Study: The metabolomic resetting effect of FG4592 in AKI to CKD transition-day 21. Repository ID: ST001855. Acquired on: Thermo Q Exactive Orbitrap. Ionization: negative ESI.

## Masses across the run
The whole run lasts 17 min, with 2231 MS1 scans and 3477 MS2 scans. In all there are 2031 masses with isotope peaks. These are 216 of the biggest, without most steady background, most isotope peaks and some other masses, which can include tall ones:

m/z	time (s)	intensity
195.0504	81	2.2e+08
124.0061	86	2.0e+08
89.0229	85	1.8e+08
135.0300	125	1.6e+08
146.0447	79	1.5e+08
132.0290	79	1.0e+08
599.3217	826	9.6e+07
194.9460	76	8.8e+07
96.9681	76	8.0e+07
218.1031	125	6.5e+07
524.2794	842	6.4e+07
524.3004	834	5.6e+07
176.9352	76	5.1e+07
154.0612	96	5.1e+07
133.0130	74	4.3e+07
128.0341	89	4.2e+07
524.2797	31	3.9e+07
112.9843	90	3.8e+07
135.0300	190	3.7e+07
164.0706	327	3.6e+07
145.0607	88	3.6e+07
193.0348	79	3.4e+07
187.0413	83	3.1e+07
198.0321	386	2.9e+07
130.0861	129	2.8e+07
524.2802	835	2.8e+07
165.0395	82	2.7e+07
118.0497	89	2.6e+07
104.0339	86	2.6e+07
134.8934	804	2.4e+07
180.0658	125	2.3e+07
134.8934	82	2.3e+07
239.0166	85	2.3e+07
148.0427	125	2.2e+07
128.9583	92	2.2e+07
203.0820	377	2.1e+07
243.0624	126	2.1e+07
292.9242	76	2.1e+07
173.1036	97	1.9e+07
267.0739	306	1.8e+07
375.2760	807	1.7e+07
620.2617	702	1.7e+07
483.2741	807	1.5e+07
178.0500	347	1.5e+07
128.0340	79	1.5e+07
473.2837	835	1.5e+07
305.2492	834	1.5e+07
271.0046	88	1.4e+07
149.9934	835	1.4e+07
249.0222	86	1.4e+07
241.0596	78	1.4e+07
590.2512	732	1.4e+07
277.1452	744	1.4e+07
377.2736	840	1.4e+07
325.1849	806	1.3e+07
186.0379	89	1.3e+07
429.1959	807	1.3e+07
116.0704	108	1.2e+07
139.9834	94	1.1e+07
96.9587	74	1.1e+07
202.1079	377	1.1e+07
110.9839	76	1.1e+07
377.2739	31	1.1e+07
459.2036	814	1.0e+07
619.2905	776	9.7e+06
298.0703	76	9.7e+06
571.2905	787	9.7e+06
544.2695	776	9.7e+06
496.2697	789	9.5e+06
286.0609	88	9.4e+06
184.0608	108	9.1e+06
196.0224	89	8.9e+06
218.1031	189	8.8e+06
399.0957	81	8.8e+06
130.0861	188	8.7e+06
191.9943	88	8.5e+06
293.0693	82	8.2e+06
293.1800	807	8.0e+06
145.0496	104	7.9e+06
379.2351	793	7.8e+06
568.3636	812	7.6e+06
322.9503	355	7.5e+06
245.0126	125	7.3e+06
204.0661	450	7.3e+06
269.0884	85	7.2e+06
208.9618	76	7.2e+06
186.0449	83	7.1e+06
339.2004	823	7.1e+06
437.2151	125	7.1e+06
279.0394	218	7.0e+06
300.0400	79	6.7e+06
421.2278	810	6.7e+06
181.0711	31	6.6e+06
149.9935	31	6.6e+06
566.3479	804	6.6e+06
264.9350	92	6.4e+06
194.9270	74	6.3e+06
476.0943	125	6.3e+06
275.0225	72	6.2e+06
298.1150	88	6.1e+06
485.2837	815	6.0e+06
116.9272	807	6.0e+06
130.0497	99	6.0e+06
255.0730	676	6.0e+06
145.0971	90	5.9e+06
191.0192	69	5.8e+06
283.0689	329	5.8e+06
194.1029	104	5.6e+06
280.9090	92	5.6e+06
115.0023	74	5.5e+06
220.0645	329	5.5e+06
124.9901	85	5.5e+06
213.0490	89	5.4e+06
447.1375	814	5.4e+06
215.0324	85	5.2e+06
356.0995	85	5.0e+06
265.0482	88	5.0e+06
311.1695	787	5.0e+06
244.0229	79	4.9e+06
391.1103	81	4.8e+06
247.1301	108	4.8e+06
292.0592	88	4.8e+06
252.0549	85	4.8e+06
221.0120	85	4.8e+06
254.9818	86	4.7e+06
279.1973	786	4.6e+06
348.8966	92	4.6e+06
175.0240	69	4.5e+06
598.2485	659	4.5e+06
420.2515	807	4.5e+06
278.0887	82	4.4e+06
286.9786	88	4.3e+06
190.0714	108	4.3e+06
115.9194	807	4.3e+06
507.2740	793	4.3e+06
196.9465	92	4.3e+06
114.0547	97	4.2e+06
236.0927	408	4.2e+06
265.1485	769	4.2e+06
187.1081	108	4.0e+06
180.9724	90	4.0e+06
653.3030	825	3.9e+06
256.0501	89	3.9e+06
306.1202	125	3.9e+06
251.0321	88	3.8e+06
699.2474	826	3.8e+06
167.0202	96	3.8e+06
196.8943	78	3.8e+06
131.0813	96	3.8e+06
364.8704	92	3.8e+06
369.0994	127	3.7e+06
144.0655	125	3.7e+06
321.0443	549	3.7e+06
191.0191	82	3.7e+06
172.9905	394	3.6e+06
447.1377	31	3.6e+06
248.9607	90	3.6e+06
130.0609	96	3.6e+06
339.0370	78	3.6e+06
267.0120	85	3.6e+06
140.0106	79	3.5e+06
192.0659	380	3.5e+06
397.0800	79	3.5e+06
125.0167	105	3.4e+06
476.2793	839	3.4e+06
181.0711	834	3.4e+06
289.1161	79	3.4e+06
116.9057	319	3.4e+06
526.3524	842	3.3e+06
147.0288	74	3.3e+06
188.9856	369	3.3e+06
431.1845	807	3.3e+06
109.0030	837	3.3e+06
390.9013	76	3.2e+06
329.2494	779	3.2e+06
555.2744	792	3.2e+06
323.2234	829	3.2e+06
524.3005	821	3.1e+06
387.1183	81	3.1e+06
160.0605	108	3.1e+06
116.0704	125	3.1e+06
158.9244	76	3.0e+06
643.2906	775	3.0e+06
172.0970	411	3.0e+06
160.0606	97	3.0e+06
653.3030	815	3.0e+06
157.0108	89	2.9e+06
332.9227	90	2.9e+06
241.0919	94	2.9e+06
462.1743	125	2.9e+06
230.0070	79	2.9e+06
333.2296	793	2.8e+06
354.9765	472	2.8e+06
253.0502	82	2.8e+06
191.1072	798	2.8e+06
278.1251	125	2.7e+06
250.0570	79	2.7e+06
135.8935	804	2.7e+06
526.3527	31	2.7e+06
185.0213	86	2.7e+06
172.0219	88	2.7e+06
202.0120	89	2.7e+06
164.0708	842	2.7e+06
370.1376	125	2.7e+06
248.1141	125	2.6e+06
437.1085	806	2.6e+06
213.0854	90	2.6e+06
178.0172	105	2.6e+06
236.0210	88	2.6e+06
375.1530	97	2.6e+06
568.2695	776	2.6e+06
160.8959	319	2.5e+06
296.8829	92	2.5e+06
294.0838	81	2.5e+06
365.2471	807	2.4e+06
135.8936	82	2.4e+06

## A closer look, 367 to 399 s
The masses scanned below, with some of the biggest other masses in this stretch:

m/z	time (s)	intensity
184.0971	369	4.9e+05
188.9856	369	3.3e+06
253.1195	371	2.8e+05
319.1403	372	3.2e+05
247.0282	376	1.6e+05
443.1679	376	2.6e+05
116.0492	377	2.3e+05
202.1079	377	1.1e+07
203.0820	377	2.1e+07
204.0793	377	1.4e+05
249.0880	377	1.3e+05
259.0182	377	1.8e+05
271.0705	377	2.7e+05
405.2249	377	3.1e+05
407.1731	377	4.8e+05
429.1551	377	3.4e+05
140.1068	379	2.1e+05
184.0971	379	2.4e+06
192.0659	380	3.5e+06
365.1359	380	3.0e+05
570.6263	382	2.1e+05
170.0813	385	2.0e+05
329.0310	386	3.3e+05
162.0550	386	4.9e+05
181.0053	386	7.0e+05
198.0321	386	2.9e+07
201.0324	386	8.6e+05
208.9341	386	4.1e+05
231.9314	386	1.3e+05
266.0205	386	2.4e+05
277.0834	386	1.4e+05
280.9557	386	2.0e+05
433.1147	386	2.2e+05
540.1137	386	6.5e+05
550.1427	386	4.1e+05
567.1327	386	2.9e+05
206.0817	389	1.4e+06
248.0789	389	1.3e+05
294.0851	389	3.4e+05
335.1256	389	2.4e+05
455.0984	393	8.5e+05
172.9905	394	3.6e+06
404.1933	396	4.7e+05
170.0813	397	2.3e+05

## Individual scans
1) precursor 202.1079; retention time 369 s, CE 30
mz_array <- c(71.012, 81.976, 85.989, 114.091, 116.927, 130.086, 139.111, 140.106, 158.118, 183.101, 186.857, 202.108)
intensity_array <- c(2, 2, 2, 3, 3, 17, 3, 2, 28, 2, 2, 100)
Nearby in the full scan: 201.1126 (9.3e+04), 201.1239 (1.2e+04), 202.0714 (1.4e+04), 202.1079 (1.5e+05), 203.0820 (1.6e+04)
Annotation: Fragments: 158.118 C8H16NO2-, 140.106 C8H14NO-, 130.086 C6H12NO2-, 114.091 C6H12NO-. C9H16NO4-; most likely C9H17NO4 as [M-H]-. No structure assigned. Estimated probability 0.97. Likely class: Carboxylic acids and derivatives.
Ranked candidates for C9H17NO4 [M-H]-:
- 24% N-Lactoyl-leucine (N-Lac-Leu), CC(C)CC(NC(=O)C(C)O)C(=O)O
- 4% N-Lactoyl-isoleucine (N-Lac-Ile), CCC(C)C(NC(=O)C(C)O)C(=O)O (in silico)
- 72% other

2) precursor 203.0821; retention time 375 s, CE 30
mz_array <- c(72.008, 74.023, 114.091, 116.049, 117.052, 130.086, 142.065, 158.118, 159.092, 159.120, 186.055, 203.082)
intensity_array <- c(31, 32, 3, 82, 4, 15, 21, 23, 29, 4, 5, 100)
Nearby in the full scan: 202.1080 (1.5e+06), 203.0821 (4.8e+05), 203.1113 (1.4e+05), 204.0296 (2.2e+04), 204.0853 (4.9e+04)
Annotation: Characteristic ions: 74.023 glycinate. Putatively Tryptophan (C11H12N2O2, [M-H]-): NC(Cc1c[nH]c2ccccc12)C(=O)O No standard was run, so an isomer is possible. (Organoheterocyclic compounds > Indoles and derivatives)

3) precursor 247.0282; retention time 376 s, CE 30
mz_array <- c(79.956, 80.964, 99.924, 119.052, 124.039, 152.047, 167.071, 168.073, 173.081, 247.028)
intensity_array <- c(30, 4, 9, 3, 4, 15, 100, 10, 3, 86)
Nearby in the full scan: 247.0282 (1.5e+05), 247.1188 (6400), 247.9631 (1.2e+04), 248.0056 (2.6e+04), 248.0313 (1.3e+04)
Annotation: C9H11O6S-; most likely C9H12O6S as [M-H]-. No structure assigned. Estimated probability 0.97. Likely class: Organic sulfuric acids and derivatives.

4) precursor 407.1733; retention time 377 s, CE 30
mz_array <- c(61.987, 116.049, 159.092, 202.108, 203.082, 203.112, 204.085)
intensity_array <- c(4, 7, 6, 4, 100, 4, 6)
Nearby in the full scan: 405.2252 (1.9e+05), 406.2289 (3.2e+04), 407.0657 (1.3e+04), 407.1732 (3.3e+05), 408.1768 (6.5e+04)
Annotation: Fragment formulas: 203.082 C11H11N2O2-, 159.092 C10H11N2-, 116.049 C8H6N-. Composition C22H23N4O4-; not identified further. Estimated probability 0.99. Likely class: Carboxylic acids and derivatives.

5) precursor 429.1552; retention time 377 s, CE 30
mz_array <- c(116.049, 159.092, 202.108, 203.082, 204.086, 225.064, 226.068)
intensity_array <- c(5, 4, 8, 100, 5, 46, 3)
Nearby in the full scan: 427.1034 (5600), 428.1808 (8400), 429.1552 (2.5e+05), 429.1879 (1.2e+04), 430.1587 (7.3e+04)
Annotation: Composition C22H22N4NaO4-; not identified further. Another ion of the same compound would help confirm this. Estimated probability 0.95.

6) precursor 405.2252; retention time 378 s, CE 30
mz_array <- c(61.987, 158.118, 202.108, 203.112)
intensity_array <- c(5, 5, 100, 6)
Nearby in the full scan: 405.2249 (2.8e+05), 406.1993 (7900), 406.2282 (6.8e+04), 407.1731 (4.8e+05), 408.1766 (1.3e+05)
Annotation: The ion at 202.108 would be the monomer if this is a proton-bound dimer.

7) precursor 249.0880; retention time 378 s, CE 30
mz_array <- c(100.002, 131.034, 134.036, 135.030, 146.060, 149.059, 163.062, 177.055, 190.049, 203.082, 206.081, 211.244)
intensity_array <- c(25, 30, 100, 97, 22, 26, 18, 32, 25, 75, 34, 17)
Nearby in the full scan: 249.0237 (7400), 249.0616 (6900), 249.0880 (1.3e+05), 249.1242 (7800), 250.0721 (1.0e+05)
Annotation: Elutes with scan 2, and the two masses fit one molecule, C11H12N2O2, as [M-H]- there and [M+HCOO]- here. The ion is then C12H13N2O4-.

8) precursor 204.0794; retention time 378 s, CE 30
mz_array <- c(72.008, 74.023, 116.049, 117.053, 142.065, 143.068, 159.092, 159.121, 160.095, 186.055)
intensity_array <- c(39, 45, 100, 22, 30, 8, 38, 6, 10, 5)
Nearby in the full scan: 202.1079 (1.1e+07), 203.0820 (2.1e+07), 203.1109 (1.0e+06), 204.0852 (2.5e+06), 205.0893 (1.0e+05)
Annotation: Small ions: 74.023 C2H4NO2-, 72.008 C2H2NO2-. Commonly read as 74.023 (glycinate), though other structures fit. Ranked ion formulas (unconfirmed): C8H15NO3P-, score 0.52. If right, neutral C8H16NO3P, [M-H]-. The spectrum may be mixed.

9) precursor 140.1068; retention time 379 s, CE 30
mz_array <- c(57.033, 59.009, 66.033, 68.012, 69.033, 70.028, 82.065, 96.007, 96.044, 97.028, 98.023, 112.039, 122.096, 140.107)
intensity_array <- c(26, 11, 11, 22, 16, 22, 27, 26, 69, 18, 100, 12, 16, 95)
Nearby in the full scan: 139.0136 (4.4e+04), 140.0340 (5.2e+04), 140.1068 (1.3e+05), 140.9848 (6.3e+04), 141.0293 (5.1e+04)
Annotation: Losses from the precursor: H2O to 122.096. Small ions: 70.028 C3H4NO-, 68.012 C3H2NO-, 57.033 C3H5O-.

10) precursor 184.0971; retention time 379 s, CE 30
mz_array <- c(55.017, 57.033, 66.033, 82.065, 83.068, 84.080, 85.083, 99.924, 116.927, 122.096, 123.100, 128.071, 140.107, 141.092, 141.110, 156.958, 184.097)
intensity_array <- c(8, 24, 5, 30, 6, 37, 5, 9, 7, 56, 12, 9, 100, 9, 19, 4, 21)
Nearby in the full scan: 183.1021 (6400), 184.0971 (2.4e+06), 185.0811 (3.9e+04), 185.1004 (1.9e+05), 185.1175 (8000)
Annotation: Losses from the precursor: CO2 to 140.107. C9H14NO3-; most likely C9H15NO3 as [M-H]-. No structure assigned. Estimated probability 0.89.
Ranked candidates for C9H15NO3 [M-H]-:
- 19% 6-methyl-3-(2-methylpropyl)morpholine-2,5-dione, CC(C)CC1NC(=O)C(C)OC1=O
- 17% 4-methyl-2-(prop-2-enoylamino)pentanoic acid, C=CC(=O)NC(CC(C)C)C(=O)O
- 8% CC(C)CC1=NOC(C)(C(=O)O)C1
- 4% 5-acetyl-4-butyl-1,3-oxazolidin-2-one, CCCCC1NC(=O)OC1C(C)=O
- 4% 3-butyl-5-methyl-4H-1,2-oxazole-5-carboxylic acid, CCCCC1=NOC(C)(C(=O)O)C1
- 48% other

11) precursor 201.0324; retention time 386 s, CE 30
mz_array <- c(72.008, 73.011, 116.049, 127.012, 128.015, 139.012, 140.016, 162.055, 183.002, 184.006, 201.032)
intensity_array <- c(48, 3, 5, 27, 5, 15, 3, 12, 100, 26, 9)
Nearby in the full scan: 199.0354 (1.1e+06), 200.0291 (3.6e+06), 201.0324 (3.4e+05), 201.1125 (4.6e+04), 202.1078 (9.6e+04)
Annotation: Small ions: 139.012 C5H3N2O3-, 72.008 C2H2NO2-.

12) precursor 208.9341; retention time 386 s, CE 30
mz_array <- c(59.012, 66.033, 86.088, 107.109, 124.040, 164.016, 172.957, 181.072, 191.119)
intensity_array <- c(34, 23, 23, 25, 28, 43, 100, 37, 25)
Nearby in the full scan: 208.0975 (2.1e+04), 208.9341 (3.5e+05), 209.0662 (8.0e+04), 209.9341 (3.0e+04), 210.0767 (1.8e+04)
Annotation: Losses from the precursor: HCl to 172.957.

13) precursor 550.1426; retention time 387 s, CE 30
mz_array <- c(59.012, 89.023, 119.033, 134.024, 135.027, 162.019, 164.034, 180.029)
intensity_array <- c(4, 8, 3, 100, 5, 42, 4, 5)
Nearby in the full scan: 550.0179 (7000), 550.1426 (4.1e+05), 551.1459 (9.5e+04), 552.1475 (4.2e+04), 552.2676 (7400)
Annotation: Small ions: 89.023 C3H5O3-. Ranked ion formulas (unconfirmed): C18H32NO16S-, score 0.13.

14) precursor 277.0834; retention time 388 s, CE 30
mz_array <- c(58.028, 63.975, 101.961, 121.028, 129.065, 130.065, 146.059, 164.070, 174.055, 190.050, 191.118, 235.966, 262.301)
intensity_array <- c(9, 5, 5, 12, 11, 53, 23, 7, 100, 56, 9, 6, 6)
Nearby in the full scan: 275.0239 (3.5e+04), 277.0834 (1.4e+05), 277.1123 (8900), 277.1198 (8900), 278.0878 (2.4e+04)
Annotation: Small ions: 58.028 C2H4NO-. Ranked ion formulas (unconfirmed): C13H13N2O5-, score 0.41.

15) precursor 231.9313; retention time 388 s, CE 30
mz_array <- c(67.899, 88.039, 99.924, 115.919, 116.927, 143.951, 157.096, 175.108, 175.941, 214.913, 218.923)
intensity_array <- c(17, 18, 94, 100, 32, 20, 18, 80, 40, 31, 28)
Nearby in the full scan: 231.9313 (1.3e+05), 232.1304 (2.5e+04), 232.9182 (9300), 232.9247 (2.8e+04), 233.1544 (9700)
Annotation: Likely inorganic or metal-containing ion. Estimated probability 0.65.

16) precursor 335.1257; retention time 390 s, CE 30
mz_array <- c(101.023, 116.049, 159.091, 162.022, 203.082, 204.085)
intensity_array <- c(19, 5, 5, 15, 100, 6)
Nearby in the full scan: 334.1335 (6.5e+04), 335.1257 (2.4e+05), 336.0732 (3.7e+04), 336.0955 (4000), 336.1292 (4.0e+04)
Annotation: Losses from the precursor: C5H8O4 to 203.082. Ranked ion formulas (unconfirmed): C16H19N2O6-, score 0.20.

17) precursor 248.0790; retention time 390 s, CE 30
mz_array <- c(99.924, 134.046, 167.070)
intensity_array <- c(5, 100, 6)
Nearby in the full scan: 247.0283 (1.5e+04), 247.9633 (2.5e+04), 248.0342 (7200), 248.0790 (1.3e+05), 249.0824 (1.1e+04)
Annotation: Unknown.

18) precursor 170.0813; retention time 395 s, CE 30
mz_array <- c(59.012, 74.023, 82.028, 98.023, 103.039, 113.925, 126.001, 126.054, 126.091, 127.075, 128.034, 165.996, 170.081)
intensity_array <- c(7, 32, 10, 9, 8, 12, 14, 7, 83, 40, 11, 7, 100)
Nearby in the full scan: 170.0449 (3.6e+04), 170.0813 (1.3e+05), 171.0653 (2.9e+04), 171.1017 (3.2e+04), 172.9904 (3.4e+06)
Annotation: C8H12NO3-; most likely C8H13NO3 as [M-H]-. No structure assigned. Estimated probability 0.93.
Ranked candidates for C8H13NO3 [M-H]-:
- 4% Epogymnolactam, CCCCC1(O)NC(=O)C2OC21
- 4% 4-(5-oxopyrrolidin-2-yl)butanoic acid, O=C(O)CCCC1CCC(=O)N1
- 3% 3-(5-oxopyrrolidin-2-yl)butanoic acid, CC(CC(=O)O)C1CCC(=O)N1
- 89% other

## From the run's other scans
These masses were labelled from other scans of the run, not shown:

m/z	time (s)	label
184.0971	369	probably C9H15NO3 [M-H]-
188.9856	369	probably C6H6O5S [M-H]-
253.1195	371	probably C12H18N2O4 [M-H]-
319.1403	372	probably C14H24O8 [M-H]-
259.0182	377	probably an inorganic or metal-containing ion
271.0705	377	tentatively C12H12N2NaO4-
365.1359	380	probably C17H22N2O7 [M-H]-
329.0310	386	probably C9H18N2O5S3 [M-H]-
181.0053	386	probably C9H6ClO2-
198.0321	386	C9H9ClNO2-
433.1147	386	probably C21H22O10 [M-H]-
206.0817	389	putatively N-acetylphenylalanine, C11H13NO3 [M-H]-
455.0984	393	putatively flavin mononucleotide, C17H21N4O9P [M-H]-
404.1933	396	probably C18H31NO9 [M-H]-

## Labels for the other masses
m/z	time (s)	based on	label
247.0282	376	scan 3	probably C9H12O6S [M-H]-
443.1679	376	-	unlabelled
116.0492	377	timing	probably an in-source fragment of the molecule that gives 203.0820 (putatively Tryptophan)
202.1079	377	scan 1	probably C9H17NO4 [M-H]-
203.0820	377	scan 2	putatively Tryptophan, C11H12N2O2 [M-H]-
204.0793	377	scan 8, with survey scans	probably an isotope peak of 203.0820
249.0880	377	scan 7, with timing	probably [M+HCOO]- of the molecule that gives 203.0820 (putatively Tryptophan)
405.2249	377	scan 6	unlabelled
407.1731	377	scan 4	C22H23N4O4-
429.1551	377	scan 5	probably C22H22N4NaO4-
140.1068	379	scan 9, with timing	probably an in-source fragment of the molecule that gives 184.0971 (C9H15NO3)
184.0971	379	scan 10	probably C9H15NO3 [M-H]-
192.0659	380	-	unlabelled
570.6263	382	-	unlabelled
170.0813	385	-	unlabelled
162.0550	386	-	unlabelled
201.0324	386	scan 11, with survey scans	probably an isotope peak of 198.0321
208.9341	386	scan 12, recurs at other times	unlabelled (perhaps background, or a peak's tail)
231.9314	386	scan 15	probably an inorganic or metal-containing ion
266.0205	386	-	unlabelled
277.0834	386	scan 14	unlabelled
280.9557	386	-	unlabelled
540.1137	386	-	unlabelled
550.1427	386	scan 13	unlabelled
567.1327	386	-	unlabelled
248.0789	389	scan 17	unlabelled
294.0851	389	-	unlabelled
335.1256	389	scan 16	unlabelled
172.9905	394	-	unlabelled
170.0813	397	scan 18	probably C8H13NO3 [M-H]-

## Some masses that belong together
- At 377 s, 3 masses probably come from one molecule, putatively Tryptophan (C11H12N2O2): 203.0820 [M-H]-, 249.0880 [M+HCOO]- and 116.0492 fragment.
- At 379 s, 2 masses probably come from one molecule, C9H15NO3: 184.0971 [M-H]- and 140.1068 fragment.